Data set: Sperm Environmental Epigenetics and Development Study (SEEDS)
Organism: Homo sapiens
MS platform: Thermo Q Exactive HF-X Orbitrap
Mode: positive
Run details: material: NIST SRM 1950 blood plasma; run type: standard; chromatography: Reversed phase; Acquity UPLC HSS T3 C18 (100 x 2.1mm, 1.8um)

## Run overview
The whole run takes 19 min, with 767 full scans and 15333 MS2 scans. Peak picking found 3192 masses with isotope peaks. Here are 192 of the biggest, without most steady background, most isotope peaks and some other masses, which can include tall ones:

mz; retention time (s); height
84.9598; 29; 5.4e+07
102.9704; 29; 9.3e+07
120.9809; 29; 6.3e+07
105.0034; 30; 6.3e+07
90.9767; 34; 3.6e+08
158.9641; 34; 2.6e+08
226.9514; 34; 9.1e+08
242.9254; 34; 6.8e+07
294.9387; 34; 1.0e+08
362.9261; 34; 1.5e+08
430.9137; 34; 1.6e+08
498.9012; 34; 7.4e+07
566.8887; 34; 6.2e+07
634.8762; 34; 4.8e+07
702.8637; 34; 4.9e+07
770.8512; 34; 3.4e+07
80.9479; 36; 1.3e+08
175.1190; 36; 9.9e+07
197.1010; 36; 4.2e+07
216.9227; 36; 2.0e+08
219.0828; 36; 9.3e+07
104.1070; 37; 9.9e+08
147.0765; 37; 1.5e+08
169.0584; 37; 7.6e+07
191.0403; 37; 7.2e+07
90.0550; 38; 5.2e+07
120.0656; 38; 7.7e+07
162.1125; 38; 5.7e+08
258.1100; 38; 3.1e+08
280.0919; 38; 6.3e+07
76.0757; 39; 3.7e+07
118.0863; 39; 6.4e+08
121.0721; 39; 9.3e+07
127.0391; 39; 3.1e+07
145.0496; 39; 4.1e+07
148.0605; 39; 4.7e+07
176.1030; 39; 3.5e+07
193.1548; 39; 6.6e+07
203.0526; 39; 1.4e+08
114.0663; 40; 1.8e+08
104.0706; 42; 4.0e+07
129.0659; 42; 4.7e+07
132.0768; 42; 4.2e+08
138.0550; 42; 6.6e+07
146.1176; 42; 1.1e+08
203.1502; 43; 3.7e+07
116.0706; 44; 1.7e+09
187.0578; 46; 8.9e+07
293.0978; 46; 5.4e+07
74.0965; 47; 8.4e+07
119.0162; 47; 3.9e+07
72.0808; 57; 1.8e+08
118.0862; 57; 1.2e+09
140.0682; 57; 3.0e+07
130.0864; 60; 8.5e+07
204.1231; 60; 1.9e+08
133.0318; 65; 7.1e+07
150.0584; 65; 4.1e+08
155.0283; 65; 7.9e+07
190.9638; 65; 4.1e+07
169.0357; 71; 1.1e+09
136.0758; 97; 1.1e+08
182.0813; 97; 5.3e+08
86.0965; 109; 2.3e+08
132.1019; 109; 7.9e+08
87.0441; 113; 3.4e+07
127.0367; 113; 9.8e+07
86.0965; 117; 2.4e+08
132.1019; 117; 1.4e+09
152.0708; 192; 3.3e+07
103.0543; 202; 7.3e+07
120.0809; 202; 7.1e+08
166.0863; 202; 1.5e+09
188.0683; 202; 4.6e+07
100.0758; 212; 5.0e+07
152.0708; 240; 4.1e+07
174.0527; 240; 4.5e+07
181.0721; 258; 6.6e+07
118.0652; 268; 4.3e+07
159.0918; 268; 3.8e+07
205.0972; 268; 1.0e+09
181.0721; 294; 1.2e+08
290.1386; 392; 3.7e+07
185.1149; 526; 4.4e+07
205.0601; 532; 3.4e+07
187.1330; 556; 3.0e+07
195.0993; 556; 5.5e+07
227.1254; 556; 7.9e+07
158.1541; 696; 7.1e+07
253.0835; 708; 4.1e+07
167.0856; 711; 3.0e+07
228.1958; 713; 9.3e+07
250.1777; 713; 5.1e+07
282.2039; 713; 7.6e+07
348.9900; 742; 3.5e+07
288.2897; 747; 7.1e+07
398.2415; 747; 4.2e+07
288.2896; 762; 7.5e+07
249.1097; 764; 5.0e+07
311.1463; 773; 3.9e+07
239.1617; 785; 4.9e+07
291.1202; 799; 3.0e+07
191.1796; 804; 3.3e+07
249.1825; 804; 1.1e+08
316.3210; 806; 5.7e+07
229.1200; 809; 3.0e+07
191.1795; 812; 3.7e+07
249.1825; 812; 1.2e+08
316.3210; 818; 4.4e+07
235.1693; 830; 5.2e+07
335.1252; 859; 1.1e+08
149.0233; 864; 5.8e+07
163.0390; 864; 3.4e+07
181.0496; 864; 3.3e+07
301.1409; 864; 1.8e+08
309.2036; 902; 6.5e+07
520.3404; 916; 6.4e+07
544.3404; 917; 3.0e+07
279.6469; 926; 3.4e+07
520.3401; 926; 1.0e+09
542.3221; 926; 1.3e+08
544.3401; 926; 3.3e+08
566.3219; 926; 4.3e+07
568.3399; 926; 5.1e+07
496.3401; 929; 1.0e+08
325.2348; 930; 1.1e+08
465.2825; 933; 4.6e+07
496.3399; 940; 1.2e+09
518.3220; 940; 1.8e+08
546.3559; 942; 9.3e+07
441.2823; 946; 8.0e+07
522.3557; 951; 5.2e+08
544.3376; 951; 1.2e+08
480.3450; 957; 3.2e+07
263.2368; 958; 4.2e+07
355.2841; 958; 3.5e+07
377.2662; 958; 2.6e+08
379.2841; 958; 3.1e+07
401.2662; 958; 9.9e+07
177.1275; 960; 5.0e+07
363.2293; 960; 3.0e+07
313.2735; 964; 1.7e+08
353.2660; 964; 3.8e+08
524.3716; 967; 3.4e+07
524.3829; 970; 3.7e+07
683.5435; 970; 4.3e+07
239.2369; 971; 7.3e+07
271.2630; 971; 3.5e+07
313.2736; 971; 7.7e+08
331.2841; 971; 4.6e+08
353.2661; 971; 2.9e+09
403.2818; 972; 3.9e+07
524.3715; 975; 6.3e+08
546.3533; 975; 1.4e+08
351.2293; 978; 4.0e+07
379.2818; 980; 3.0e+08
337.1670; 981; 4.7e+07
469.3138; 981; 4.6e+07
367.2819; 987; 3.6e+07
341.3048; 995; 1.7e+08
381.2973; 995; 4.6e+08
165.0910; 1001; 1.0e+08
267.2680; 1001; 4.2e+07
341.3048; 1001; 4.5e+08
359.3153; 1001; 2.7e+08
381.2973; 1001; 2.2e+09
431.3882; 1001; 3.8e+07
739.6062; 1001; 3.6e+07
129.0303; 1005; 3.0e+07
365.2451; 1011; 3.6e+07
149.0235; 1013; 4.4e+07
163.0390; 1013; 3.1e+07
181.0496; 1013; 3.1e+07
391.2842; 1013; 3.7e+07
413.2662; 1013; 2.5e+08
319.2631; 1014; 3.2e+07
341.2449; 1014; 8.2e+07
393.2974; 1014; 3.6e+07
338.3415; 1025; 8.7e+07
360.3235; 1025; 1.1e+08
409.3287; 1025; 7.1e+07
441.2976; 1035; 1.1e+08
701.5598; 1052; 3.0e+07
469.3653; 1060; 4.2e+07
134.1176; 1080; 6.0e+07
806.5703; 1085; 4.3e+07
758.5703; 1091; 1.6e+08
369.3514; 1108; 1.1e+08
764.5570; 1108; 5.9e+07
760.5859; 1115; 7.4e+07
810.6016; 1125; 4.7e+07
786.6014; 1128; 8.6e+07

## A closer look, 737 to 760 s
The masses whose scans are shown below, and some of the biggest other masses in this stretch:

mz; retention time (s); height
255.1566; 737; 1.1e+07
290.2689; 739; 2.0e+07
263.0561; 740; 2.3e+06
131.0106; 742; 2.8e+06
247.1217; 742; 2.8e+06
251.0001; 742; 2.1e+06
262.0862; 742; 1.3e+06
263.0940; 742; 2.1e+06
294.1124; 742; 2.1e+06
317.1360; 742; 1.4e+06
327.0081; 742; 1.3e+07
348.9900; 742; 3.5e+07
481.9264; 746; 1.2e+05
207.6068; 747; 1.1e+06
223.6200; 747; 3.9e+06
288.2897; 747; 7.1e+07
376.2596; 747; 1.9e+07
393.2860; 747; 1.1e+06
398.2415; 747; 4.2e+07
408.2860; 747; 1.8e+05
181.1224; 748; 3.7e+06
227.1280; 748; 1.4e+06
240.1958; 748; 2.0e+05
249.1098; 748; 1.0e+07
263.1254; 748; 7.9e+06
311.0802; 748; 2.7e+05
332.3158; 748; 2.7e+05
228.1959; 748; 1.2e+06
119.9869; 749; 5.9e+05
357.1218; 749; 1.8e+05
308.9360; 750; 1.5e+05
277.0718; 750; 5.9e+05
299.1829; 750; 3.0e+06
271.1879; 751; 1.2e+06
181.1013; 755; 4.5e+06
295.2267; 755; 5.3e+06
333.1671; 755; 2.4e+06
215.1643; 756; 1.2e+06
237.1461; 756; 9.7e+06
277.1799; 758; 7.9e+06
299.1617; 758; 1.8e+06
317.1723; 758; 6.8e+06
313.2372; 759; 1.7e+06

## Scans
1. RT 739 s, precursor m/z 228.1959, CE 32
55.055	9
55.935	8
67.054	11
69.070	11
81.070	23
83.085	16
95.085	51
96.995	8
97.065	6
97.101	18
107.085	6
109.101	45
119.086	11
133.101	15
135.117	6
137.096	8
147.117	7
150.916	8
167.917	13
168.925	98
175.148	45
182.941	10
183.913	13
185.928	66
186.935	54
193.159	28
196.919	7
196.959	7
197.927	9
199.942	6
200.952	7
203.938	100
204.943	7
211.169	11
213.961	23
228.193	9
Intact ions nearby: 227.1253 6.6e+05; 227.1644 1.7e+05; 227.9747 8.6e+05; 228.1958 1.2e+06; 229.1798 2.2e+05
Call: Ion formula C13H26NO2+; adduct and structure open. Some main peaks are unassigned, so the spectrum may be mixed.

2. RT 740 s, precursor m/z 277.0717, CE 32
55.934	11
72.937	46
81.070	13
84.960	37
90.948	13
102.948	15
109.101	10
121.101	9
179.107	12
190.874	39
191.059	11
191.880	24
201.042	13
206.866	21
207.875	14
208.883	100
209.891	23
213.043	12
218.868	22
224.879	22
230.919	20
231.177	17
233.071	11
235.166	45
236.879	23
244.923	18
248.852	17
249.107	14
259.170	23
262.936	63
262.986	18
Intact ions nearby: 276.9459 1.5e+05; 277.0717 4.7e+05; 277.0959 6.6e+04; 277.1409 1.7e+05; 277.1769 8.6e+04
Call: Likely inorganic or metal-containing ion. This scan alone may not settle the call. (p = 0.78) The spectrum may be mixed.

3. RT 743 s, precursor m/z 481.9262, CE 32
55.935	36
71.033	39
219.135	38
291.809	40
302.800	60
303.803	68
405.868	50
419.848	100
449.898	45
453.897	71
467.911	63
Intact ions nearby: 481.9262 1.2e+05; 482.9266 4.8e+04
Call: Likely inorganic or metal-containing ion. This scan alone may not settle the call. (p = 0.78)

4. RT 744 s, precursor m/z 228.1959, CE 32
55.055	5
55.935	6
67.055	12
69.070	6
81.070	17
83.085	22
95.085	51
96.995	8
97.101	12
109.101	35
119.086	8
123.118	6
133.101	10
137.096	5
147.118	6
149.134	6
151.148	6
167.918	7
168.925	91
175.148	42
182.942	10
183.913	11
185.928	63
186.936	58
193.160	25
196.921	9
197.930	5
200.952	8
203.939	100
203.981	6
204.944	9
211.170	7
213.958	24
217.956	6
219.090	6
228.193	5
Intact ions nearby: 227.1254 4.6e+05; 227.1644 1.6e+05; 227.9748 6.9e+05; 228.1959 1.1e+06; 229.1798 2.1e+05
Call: Ion formula C13H26NO2+; adduct and structure open. Some main peaks are unassigned, so the spectrum may be mixed.

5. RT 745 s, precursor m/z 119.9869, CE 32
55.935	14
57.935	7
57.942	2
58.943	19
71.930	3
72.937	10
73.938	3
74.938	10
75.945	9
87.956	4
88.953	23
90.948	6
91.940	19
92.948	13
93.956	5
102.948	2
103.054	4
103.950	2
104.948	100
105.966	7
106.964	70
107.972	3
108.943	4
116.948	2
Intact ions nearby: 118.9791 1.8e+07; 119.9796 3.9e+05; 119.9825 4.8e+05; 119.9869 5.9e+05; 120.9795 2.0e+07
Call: Likely inorganic or metal-containing ion. (p = 0.80) The spectrum may be mixed.

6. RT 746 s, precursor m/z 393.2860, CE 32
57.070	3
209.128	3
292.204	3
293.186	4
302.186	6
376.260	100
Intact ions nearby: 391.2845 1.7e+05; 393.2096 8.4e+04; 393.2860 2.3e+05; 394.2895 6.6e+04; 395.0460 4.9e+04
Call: Tentatively CC(C)(C)C(=O)Nc1cc(NC(=O)C(C)(C)C)cc(NC(=O)C(C)(C)C)c1 (C21H33N3O3, [M+NH4]+). (p = 0.65). Likely class: Benzene and substituted derivatives.
Peaks:
  376.260 C21H34N3O3+ (loss of NH3)
  293.186 C16H25N2O3+
Chance of each structure for C21H33N3O3 [M+NH4]+:
  65% CC(C)(C)C(=O)Nc1cc(NC(=O)C(C)(C)C)cc(NC(=O)C(C)(C)C)c1
  5% N-[3,5-bis(2-methylbutanoylamino)phenyl]-2-methylbutanamide, CCC(C)C(=O)Nc1cc(NC(=O)C(C)CC)cc(NC(=O)C(C)CC)c1
  30% something else

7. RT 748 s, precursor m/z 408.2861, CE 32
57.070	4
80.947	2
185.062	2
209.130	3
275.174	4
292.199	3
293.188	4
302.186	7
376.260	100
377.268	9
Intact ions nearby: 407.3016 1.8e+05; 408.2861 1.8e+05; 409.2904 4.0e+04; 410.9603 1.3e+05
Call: Ion formula probably C22H38N3O4+. (p = 0.51).
Peaks:
  376.260 C21H34N3O3+ (loss of CH4O)

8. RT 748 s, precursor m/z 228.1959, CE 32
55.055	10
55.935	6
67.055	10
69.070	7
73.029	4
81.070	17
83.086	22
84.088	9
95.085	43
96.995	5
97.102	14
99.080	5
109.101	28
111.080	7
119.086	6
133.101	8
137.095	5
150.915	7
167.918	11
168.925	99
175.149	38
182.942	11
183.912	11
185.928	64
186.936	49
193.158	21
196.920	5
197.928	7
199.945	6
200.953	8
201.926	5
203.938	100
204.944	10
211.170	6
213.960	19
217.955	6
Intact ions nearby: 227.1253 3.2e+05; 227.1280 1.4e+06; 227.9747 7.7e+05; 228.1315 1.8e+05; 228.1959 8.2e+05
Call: Ion formula probably C13H26NO2+. This spectrum alone may not be enough to confirm it. Some main peaks are unassigned, so the spectrum may be mixed. The spectrum may be mixed.

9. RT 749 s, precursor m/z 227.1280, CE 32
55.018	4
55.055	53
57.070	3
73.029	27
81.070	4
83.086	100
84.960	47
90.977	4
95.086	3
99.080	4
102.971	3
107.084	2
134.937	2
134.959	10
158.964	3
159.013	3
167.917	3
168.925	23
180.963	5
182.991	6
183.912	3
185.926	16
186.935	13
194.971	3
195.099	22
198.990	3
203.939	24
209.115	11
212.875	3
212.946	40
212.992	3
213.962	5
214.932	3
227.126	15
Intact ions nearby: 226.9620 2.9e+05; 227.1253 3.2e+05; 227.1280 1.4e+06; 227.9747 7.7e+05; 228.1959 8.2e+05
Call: C12H19O4+; most likely C12H18O4 as [M+H]+. No structure assigned.

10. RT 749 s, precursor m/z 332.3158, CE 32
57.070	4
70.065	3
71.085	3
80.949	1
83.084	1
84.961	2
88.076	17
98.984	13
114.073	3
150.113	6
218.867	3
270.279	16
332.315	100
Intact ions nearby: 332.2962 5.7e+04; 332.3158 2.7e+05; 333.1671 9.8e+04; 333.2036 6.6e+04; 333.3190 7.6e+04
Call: C19H42NO3+; most likely C19H41NO3 as [M+H]+. No structure assigned. (p = 0.74).
Peaks:
  332.315 C19H42NO3+ (precursor)
  270.279 C17H36NO+ (loss of C2H6O2)
  150.113 C6H16NO3+
  88.076 C4H10NO+
  71.085 C5H11+
  70.065 C4H8N+
  57.070 C4H9+
Chance of each structure:
  16% CCCCCCCCCCCCCN(CCO)CCOCCO as [M+H]+ (in silico)
  5% tris(2-hydroxyethyl)-tridecylazanium, CCCCCCCCCCCCC[N+](CCO)(CCO)CCO as [M]+
  79% something else

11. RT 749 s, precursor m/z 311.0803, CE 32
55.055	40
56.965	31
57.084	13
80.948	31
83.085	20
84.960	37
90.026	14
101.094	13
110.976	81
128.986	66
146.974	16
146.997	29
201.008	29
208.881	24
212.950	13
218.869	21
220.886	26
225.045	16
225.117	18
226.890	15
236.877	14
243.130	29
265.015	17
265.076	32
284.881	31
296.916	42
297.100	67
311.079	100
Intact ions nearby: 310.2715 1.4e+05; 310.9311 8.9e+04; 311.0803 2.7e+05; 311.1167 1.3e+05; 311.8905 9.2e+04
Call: Fragments with one fitting formula: 83.085 C6H11+, 55.055 C4H7+. The spectrum may be mixed.

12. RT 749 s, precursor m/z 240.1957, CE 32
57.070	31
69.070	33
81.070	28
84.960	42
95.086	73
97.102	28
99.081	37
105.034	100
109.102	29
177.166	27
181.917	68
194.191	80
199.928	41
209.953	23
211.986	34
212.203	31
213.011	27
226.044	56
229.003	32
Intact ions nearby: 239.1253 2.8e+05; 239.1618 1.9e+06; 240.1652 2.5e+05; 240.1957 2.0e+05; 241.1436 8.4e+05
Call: Ion formula C14H26NO2+; adduct and structure open. The spectrum may be mixed.

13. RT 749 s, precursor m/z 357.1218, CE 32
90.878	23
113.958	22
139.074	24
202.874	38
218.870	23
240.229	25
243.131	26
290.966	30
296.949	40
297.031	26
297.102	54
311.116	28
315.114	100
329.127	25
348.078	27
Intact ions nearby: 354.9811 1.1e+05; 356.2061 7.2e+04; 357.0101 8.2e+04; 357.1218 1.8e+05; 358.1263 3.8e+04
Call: Neutral losses: CO to 329.127, CH2O2 to 311.116, C2H4O2 to 297.102.

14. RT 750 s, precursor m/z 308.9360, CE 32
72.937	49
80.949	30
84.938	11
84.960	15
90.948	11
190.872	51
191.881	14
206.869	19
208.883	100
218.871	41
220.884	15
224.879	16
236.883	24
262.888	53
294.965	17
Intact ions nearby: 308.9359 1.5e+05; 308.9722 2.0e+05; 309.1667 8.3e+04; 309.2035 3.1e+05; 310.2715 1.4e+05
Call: Likely inorganic or metal-containing ion. (p = 0.80) The spectrum may be mixed.

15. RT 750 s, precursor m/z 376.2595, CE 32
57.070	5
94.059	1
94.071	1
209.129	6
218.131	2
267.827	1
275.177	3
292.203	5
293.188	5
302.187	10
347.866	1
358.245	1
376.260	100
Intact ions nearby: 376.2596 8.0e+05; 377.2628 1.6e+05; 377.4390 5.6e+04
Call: Comes out with scan 6, and together they fit one molecule, C21H33N3O3, as [M+NH4]+ there and [M+H]+ here. Likely CC(C)(C)C(=O)Nc1cc(NC(=O)C(C)(C)C)cc(NC(=O)C(C)(C)C)c1 (C21H33N3O3, [M+H]+). (p = 0.75).
Peaks:
  376.260 C21H34N3O3+ (precursor)
  302.187 C17H24N3O2+ (loss of C4H10O)
  292.203 C16H26N3O2+ from *Nc1cc(NC(=O)C(C)(C)C)cc(NC(=O)C(C)(C)C)c1
  275.177 C16H23N2O2+ from *c1cc(NC(=O)C(C)(C)C)cc(NC(=O)C(C)(C)C)c1
  209.129 C11H17N2O2+
  57.070 C4H9+ from *C(C)(C)C
Chance of each structure for C21H33N3O3 [M+H]+:
  75% CC(C)(C)C(=O)Nc1cc(NC(=O)C(C)(C)C)cc(NC(=O)C(C)(C)C)c1
  25% something else

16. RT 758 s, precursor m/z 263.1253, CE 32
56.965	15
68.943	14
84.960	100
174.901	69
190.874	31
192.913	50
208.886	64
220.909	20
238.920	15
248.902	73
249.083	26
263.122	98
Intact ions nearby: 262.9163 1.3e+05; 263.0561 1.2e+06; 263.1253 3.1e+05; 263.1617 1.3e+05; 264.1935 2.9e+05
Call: Likely inorganic or metal-containing ion. (p = 0.80) The spectrum may be mixed.

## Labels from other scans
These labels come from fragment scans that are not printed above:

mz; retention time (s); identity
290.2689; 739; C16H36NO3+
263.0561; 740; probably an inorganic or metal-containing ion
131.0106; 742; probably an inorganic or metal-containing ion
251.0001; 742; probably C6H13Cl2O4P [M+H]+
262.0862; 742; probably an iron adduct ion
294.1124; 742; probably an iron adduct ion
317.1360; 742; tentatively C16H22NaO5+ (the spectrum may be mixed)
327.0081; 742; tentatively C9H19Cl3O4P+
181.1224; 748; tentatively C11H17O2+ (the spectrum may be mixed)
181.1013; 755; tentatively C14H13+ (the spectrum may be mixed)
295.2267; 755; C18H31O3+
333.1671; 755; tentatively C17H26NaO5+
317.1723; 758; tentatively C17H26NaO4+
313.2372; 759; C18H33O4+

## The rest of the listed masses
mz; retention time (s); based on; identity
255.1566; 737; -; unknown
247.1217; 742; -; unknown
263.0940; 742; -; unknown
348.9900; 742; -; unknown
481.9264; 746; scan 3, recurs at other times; probably an inorganic or metal-containing ion (perhaps background, or a peak's tail)
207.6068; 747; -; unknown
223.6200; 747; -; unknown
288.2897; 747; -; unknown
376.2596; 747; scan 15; likely CC(C)(C)C(=O)Nc1cc(NC(=O)C(C)(C)C)cc(NC(=O)C(C)(C)C)c1, C21H33N3O3 [M+H]+, usually a lab contaminant
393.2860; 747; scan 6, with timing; probably [M+NH4]+ of the molecule that gives 376.2596 (C21H33N3O3), usually a lab contaminant
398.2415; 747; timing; probably [M+Na]+ of the molecule that gives 376.2596 (C21H33N3O3), usually a lab contaminant
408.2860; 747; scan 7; tentatively C22H38N3O4+
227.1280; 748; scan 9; probably C12H18O4 [M+H]+
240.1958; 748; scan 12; probably C14H26NO2+ (the spectrum may be mixed)
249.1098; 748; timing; probably [M+Na]+ of the molecule that gives 227.1280 (C12H18O4)
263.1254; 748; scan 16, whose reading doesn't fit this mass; unknown
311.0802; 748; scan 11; unknown
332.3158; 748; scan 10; probably C19H41NO3 [M+H]+
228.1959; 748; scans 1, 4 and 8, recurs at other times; probably C13H26NO2+ (the spectrum may be mixed) (perhaps background, or a peak's tail)
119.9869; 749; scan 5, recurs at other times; probably an inorganic or metal-containing ion (perhaps background, or a peak's tail)
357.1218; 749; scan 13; unknown
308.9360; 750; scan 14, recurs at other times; probably an inorganic or metal-containing ion (perhaps background, or a peak's tail)
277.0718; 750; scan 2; probably an inorganic or metal-containing ion
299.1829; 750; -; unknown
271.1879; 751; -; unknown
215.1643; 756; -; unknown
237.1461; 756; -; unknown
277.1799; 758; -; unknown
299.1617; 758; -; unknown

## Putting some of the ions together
- At 747 s, 3 masses probably come from one molecule, likely CC(C)(C)C(=O)Nc1cc(NC(=O)C(C)(C)C)cc(NC(=O)C(C)(C)C)c1 (C21H33N3O3), usually a lab contaminant: 376.2596 [M+H]+, 398.2415 [M+Na]+ and 393.2860 [M+NH4]+.
- At 748 s, 2 masses probably come from one molecule, C12H18O4: 227.1280 [M+H]+ and 249.1098 [M+Na]+.